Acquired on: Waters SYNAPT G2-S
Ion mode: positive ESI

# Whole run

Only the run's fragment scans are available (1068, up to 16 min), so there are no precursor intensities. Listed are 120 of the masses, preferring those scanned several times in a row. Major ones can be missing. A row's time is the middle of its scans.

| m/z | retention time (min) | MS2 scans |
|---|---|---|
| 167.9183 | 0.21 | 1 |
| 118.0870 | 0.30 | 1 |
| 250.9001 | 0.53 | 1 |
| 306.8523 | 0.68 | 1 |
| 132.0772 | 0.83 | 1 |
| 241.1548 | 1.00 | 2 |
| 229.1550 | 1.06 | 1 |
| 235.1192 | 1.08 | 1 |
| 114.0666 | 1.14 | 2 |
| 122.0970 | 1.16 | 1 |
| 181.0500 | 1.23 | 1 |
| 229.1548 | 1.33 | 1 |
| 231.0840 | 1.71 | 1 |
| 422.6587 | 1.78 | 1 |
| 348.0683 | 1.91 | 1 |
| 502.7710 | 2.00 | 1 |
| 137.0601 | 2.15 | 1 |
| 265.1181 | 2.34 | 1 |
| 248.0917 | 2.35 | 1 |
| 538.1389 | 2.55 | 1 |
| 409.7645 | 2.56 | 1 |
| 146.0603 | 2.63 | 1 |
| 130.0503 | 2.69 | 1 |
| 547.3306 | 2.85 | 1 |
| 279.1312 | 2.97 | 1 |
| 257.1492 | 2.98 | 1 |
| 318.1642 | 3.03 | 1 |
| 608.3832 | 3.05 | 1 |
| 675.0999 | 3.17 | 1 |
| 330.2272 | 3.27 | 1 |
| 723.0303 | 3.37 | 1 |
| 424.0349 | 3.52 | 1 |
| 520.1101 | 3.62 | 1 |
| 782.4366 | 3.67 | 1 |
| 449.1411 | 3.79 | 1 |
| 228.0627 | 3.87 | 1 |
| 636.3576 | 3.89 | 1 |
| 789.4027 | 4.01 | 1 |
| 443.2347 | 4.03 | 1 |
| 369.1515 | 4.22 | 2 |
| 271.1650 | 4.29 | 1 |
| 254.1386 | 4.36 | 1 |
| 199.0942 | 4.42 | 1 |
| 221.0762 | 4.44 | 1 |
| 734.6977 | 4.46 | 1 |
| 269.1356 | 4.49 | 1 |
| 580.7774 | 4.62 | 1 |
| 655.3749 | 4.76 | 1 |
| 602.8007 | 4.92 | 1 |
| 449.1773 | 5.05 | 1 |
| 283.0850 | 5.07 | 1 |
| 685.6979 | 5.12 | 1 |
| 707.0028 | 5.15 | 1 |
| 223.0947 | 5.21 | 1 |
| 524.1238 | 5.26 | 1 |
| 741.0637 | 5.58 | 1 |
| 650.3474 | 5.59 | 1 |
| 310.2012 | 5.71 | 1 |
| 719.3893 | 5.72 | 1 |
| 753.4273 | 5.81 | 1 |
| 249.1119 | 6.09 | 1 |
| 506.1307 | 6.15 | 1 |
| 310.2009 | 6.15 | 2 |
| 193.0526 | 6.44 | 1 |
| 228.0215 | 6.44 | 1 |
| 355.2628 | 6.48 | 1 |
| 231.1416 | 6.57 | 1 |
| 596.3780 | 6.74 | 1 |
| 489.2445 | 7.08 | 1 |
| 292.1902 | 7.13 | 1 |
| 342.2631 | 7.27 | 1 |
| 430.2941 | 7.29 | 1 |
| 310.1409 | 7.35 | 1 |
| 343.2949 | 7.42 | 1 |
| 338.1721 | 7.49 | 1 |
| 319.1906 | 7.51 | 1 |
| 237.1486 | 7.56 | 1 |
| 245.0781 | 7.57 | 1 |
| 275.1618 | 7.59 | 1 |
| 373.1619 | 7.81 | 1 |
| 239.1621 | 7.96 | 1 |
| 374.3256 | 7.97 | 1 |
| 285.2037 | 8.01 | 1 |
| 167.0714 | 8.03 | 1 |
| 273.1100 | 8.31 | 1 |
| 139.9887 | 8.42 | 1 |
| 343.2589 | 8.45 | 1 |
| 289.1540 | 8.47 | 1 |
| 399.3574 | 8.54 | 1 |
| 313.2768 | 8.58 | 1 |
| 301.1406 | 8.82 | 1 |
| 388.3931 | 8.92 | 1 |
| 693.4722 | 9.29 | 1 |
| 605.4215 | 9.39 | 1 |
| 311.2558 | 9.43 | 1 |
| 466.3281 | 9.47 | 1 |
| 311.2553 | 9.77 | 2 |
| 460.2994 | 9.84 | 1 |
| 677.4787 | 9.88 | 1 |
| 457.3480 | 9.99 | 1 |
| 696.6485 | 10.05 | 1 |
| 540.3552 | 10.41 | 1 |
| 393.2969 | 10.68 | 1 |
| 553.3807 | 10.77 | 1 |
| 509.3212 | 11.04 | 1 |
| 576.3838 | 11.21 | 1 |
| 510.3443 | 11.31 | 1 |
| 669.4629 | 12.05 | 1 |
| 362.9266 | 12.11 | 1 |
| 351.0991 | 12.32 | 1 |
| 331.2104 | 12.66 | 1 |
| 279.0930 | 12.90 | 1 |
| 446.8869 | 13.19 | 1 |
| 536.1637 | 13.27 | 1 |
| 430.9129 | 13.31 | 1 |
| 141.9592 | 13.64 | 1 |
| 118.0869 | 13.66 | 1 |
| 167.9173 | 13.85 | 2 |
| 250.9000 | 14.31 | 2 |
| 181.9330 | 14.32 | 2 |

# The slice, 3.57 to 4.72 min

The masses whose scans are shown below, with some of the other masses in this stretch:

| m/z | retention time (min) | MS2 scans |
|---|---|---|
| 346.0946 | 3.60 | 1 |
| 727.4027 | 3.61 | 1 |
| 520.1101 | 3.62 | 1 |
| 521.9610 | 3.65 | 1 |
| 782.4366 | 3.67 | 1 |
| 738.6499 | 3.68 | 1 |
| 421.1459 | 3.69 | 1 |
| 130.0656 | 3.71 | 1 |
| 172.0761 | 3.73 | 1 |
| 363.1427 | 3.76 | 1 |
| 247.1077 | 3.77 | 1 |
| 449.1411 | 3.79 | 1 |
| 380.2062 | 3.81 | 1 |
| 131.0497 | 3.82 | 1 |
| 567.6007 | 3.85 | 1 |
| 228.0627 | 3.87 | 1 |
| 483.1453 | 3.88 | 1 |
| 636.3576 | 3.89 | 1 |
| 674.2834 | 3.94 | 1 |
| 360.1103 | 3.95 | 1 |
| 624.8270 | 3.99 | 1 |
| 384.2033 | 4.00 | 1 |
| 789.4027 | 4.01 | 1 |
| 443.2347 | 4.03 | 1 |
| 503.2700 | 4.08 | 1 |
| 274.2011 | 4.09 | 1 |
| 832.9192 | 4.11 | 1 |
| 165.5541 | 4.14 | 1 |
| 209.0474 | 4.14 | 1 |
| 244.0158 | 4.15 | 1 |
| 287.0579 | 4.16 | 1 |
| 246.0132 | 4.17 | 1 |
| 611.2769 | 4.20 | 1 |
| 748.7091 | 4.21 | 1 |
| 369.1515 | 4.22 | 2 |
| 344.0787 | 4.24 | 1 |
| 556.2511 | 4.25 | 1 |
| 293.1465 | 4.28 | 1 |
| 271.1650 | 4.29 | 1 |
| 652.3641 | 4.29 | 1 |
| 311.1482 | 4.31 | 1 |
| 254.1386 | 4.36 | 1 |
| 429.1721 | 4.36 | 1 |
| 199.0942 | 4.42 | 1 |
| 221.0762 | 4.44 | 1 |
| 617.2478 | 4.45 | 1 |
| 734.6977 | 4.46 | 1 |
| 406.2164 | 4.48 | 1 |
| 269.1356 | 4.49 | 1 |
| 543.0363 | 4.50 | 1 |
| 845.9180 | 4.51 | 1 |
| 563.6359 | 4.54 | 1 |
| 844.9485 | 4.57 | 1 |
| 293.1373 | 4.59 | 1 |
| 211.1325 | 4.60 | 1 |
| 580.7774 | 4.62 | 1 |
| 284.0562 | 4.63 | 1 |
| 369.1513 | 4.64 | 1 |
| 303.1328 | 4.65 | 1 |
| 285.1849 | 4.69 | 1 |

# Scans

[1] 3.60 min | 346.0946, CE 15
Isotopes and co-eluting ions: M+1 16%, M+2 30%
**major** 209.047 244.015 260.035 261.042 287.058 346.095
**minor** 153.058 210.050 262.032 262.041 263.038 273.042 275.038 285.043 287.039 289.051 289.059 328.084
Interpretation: Ion C17H17ClN3O3+, likely [M+H]+ of C17H16ClN3O3; structure open.
Peak assignments:
m/z 209.047 C10H10ClN2O+
m/z 244.015 C13H7ClNO2+
m/z 261.042 C13H10ClN2O2+
m/z 263.038 C16H8ClN2+
m/z 273.042 C14H10ClN2O2+
m/z 275.038 C17H8ClN2+
m/z 285.043 C15H10ClN2O2+
m/z 287.058 C15H12ClN2O2+
m/z 328.084 C17H15ClN3O2+
m/z 346.095 C17H17ClN3O3+ precursor

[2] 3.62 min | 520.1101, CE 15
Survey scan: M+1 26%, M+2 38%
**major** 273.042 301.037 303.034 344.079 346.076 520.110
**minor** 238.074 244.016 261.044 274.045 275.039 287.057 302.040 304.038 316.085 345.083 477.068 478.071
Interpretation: Precursor loses C6H8O6 to 344.079. Tentative formulas, best first: C23H22NO13+ 0.29. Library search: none.

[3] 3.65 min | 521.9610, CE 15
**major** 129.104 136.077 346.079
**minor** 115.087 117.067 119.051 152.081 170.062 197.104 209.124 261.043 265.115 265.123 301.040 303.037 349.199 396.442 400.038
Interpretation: Low-mass fragments fit 129.104 C6H13N2O+, 115.087 C5H11N2O+. No confident formula. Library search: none. The spectrum may be mixed.

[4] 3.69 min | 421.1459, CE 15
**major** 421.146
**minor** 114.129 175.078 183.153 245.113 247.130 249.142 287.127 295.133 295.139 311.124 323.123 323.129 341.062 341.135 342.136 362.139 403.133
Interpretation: Ion C19H26NaO9+, likely [M+Na]+ of C19H26O9; structure open. This scan alone may not settle the call. The spectrum may be mixed.
Peak assignments:
m/z 245.113 C13H18NaO3+
m/z 247.130 C13H20NaO3+
m/z 295.133 C17H20NaO3+
m/z 295.139 C12H23O8+
m/z 311.124 C17H20NaO4+
m/z 341.135 C18H22NaO5+
m/z 421.146 C19H26NaO9+ precursor

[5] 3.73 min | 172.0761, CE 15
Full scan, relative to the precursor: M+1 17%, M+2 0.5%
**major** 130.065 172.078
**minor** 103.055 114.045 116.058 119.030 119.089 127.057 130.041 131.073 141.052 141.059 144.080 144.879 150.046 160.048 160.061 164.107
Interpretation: Ion C11H10NO+, likely [M+H]+ of C11H9NO; structure open.
Peak assignments:
m/z 103.055 C8H7+
m/z 130.065 C9H8N+
m/z 144.080 C10H10N+

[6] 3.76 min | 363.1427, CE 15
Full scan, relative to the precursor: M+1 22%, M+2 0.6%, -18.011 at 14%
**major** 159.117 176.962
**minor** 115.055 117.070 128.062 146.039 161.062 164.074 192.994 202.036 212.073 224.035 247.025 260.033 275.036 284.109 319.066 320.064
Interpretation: Ion formula probably C19H23O7+.
Peak assignments:
m/z 115.055 C9H7+
m/z 117.070 C9H9+
m/z 159.117 C12H15+
m/z 247.025 C12H7O6+

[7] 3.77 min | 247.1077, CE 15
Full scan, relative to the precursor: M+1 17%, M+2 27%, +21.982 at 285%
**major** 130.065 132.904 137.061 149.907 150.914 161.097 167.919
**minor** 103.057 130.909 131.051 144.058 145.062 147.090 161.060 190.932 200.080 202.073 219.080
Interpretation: Ion formula probably C13H15N2O3+. This scan alone may not settle the call. Some main peaks are unassigned, so the spectrum may be mixed.

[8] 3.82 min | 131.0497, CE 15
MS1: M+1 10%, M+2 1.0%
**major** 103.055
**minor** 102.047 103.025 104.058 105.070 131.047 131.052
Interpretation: Ion formula C9H7O+; adduct and structure open.
Possible structures for C9H8O2 [M+H-H2O]+ (probability):
Cinnamic acid, O=C(O)C=Cc1ccccc1, p=0.20
not listed, p=0.80
Peak assignments:
m/z 103.055 C8H7+

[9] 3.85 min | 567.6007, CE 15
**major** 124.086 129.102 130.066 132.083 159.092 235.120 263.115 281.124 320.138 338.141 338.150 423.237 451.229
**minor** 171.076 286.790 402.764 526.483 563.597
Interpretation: Low-mass fragments fit 130.066 C9H8N+. No confident formula. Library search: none. The spectrum may be mixed.

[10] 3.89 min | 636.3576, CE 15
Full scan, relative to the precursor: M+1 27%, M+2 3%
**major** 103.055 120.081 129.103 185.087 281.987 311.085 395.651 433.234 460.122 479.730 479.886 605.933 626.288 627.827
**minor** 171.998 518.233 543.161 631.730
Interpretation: Ion C31H50N5O9+, likely [M+H]+ of C31H49N5O9; structure open. This scan alone may not settle the call.
Peak assignments:
m/z 103.055 C8H7+
m/z 120.081 C8H10N+
m/z 129.103 C6H13N2O+
m/z 171.998 C4H2N3O5+
m/z 433.234 C23H33N2O6+

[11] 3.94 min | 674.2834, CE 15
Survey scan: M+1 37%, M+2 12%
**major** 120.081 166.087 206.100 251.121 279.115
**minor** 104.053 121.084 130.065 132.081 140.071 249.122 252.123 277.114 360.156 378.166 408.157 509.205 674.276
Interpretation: Ion C32H44N5O9S+, likely [M+H]+ of C32H43N5O9S; structure open.
Possible structures for C32H43N5O9S [M+H]+ (probability):
CSCCC(N)C(=O)NC(Cc1ccccc1)C(=O)NC(CCC(=O)O)C(=O)NC(C(=O)NC(Cc1ccccc1)C(=O)O)C(C)O (in silico), p=0.21
not listed, p=0.79
Peak assignments:
m/z 104.053 C4H10NS+
m/z 120.081 C8H10N+
m/z 130.065 C9H8N+
m/z 132.081 C9H10N+
m/z 140.071 C7H10NO2+
m/z 166.087 C9H12NO2+
m/z 206.100 C12H16NS+
m/z 249.122 C13H17N2O3+
m/z 251.121 C13H19N2OS+

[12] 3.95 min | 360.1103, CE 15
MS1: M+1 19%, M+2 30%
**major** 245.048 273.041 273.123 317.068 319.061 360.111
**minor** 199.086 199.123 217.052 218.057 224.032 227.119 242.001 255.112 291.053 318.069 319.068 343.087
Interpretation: Ion formula probably C18H19ClN3O3+.
Peak assignments:
m/z 199.123 C13H15N2+
m/z 217.052 C12H10ClN2+
m/z 227.119 C14H15N2O+
m/z 245.048 C13H10ClN2O+
m/z 255.112 C15H15N2O2+
m/z 273.041 C14H10ClN2O2+
m/z 273.123 C15H17N2O3+
m/z 291.053 C14H12ClN2O3+
m/z 317.068 C16H14ClN2O3+
m/z 343.087 C18H16ClN2O3+
m/z 360.111 C18H19ClN3O3+ precursor

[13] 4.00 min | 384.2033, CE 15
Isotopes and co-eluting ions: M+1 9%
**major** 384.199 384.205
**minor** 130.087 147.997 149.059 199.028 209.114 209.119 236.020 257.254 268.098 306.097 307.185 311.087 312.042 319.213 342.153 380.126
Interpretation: Low-mass fragments fit 130.087 C6H12NO2+. No confident formula. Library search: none.

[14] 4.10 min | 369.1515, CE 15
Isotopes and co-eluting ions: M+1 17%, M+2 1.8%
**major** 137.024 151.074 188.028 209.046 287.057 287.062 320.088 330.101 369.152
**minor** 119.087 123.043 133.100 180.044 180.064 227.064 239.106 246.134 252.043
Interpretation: Ion formula C16H26NaO8+; adduct and structure open. This scan alone may not settle the call. Some main peaks are unassigned, so the spectrum may be mixed.

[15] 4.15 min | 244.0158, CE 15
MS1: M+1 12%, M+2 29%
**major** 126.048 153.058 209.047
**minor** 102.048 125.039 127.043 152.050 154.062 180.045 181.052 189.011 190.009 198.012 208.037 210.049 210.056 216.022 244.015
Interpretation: Ion formula C13H7ClNO2+; adduct and structure open.
Peak assignments:
m/z 152.050 C11H6N+
m/z 189.011 C11H6ClO+
m/z 244.015 C13H7ClNO2+ precursor

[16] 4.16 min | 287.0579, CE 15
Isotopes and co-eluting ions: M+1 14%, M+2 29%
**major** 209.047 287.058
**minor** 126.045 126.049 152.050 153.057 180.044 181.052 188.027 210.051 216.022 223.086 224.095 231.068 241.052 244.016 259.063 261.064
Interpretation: Ion formula probably C15H12ClN2O2+.

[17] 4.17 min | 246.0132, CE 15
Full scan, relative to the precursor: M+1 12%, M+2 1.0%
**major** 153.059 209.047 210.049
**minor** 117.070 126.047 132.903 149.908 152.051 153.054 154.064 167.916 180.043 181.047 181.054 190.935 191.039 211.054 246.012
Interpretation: Ion C13H7ClNO2+, likely [M+H]+ of C13H6ClNO2; structure open. What was isolated is the M+2 isotope of that ion.

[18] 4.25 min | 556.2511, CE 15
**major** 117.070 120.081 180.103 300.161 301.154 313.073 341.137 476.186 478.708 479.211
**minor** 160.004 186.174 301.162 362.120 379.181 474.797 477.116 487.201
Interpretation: Low-mass fragments fit 120.081 C8H10N+, 117.070 C9H9+. No confident formula. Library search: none. The spectrum may be mixed.

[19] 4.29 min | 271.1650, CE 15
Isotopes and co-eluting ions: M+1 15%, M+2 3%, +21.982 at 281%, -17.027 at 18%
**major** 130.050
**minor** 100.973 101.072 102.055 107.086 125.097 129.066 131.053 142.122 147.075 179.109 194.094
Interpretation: Ion C13H23N2O4+, likely [M+H]+ of C13H22N2O4; structure open. Class: Carboxylic acids and derivatives.
Peak assignments:
m/z 125.097 C8H13O+
m/z 129.066 C5H9N2O2+
m/z 130.050 C5H8NO3+
m/z 142.122 C8H16NO+
m/z 147.075 C5H11N2O3+

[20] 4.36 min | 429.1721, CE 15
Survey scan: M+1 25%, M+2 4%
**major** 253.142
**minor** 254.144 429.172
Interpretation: Ion formula C18H30NaO10+; adduct and structure open.
Peak assignments:
m/z 253.142 C12H22NaO4+
m/z 429.172 C18H30NaO10+ precursor

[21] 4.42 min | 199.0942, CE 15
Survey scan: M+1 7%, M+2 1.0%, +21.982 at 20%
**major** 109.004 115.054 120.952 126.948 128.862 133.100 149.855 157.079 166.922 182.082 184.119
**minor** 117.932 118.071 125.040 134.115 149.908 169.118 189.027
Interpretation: No confident formula. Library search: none.

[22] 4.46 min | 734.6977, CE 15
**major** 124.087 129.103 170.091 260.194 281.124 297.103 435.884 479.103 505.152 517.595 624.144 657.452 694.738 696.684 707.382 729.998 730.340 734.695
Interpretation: Reads as multiply charged ion. Another ion of the same compound would help confirm this. The spectrum may be mixed.

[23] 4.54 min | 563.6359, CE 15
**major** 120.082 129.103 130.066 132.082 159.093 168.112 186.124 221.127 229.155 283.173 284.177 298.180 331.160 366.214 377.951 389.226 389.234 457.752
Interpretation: Low-mass fragments fit 132.082 C9H10N+, 130.066 C9H8N+, 120.082 C8H10N+. No confident formula. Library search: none. The spectrum may be mixed.

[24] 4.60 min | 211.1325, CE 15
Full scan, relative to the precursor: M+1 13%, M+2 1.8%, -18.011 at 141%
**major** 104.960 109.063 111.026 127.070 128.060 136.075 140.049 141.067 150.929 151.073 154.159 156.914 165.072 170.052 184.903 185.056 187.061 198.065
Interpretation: Ion formula probably C12H19O3+. Another ion of the same compound would help confirm this. Some main peaks are unassigned, so the spectrum may be mixed.

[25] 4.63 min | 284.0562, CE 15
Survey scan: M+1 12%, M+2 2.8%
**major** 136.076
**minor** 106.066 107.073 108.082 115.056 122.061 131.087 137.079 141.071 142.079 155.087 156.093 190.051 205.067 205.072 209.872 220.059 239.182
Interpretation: Ion formula probably C10H13F3NO3S+.
Possible structures for C10H12F3NO3S [M+H]+ (probability):
Cc1c(OCC(F)(F)F)ccnc1CS(=O)CO, p=0.15
not listed, p=0.85
Peak assignments:
m/z 205.067 C9H11F2O3+

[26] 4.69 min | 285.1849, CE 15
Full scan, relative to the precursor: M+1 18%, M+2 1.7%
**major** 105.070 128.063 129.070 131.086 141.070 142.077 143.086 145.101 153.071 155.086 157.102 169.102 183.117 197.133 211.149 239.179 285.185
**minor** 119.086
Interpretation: Ion formula C19H25O2+; adduct and structure open.
Peak assignments:
m/z 105.070 C8H9+
m/z 119.086 C9H11+
m/z 129.070 C10H9+
m/z 131.086 C10H11+
m/z 141.070 C11H9+
m/z 143.086 C11H11+
m/z 145.101 C11H13+
m/z 153.071 C12H9+
m/z 155.086 C12H11+
m/z 157.102 C12H13+
m/z 169.102 C13H13+
m/z 183.117 C14H15+
m/z 197.133 C15H17+
m/z 211.149 C16H19+
m/z 239.179 C18H23+
m/z 285.185 C19H25O2+ precursor

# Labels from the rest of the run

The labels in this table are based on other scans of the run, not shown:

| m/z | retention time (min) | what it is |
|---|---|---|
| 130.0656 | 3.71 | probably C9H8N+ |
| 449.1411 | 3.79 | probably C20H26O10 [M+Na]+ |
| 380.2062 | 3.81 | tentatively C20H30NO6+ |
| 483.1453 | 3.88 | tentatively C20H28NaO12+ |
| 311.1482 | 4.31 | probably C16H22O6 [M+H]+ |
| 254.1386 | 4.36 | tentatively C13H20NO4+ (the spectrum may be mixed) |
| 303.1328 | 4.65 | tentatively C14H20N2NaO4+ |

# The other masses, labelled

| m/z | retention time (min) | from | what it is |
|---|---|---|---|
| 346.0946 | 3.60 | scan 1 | probably C17H16ClN3O3 [M+H]+ |
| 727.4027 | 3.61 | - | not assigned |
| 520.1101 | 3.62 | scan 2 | not assigned |
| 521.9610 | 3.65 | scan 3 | not assigned |
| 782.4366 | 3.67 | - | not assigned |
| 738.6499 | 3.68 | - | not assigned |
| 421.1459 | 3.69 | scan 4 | probably C19H26O9 [M+Na]+ (the spectrum may be mixed) |
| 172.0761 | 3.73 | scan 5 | probably C11H9NO [M+H]+ |
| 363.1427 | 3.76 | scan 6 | tentatively C19H23O7+ |
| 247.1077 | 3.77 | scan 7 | tentatively C13H15N2O3+ (the spectrum may be mixed) |
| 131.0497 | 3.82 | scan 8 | C9H7O+ |
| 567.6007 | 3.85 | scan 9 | not assigned |
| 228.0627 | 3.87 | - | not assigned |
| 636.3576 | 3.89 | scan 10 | probably C31H49N5O9 [M+H]+ |
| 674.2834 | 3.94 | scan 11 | probably C32H43N5O9S [M+H]+ |
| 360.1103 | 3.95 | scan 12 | tentatively C18H19ClN3O3+ |
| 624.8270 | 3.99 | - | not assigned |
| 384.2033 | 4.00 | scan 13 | not assigned |
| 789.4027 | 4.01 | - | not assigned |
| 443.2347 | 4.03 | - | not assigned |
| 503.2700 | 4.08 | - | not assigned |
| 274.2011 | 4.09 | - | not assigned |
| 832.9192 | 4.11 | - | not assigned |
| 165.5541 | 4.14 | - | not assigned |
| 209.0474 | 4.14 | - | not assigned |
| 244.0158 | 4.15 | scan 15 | C13H7ClNO2+ |
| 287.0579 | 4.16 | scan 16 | tentatively C15H12ClN2O2+ |
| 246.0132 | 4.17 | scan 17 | perhaps an isotope peak of C13H7ClNO2+ |
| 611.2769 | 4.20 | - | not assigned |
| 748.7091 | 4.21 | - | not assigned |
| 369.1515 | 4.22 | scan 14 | probably C16H26NaO8+ (the spectrum may be mixed) |
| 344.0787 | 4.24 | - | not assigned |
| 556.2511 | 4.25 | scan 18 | not assigned |
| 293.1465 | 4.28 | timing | probably [M+Na]+ of the molecule that gives 271.1650 (C13H22N2O4) |
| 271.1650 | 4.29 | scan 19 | probably C13H22N2O4 [M+H]+ |
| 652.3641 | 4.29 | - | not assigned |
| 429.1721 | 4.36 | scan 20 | C18H30NaO10+ |
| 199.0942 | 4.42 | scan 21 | not assigned |
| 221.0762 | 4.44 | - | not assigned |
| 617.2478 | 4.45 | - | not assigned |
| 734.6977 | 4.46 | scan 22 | probably a multiply charged ion |
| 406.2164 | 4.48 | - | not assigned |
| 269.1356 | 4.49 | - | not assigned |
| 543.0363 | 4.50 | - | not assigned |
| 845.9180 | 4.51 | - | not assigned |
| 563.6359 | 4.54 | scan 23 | not assigned |
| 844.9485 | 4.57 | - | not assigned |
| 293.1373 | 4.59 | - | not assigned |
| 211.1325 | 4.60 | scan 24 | tentatively C12H19O3+ (the spectrum may be mixed) |
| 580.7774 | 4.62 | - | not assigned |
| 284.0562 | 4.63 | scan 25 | tentatively C10H13F3NO3S+ |
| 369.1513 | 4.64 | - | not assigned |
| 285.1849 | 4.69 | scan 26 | C19H25O2+ |

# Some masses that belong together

- At 4.29 min, 2 masses probably come from one molecule, C13H22N2O4: 271.1650 [M+H]+ and 293.1465 [M+Na]+.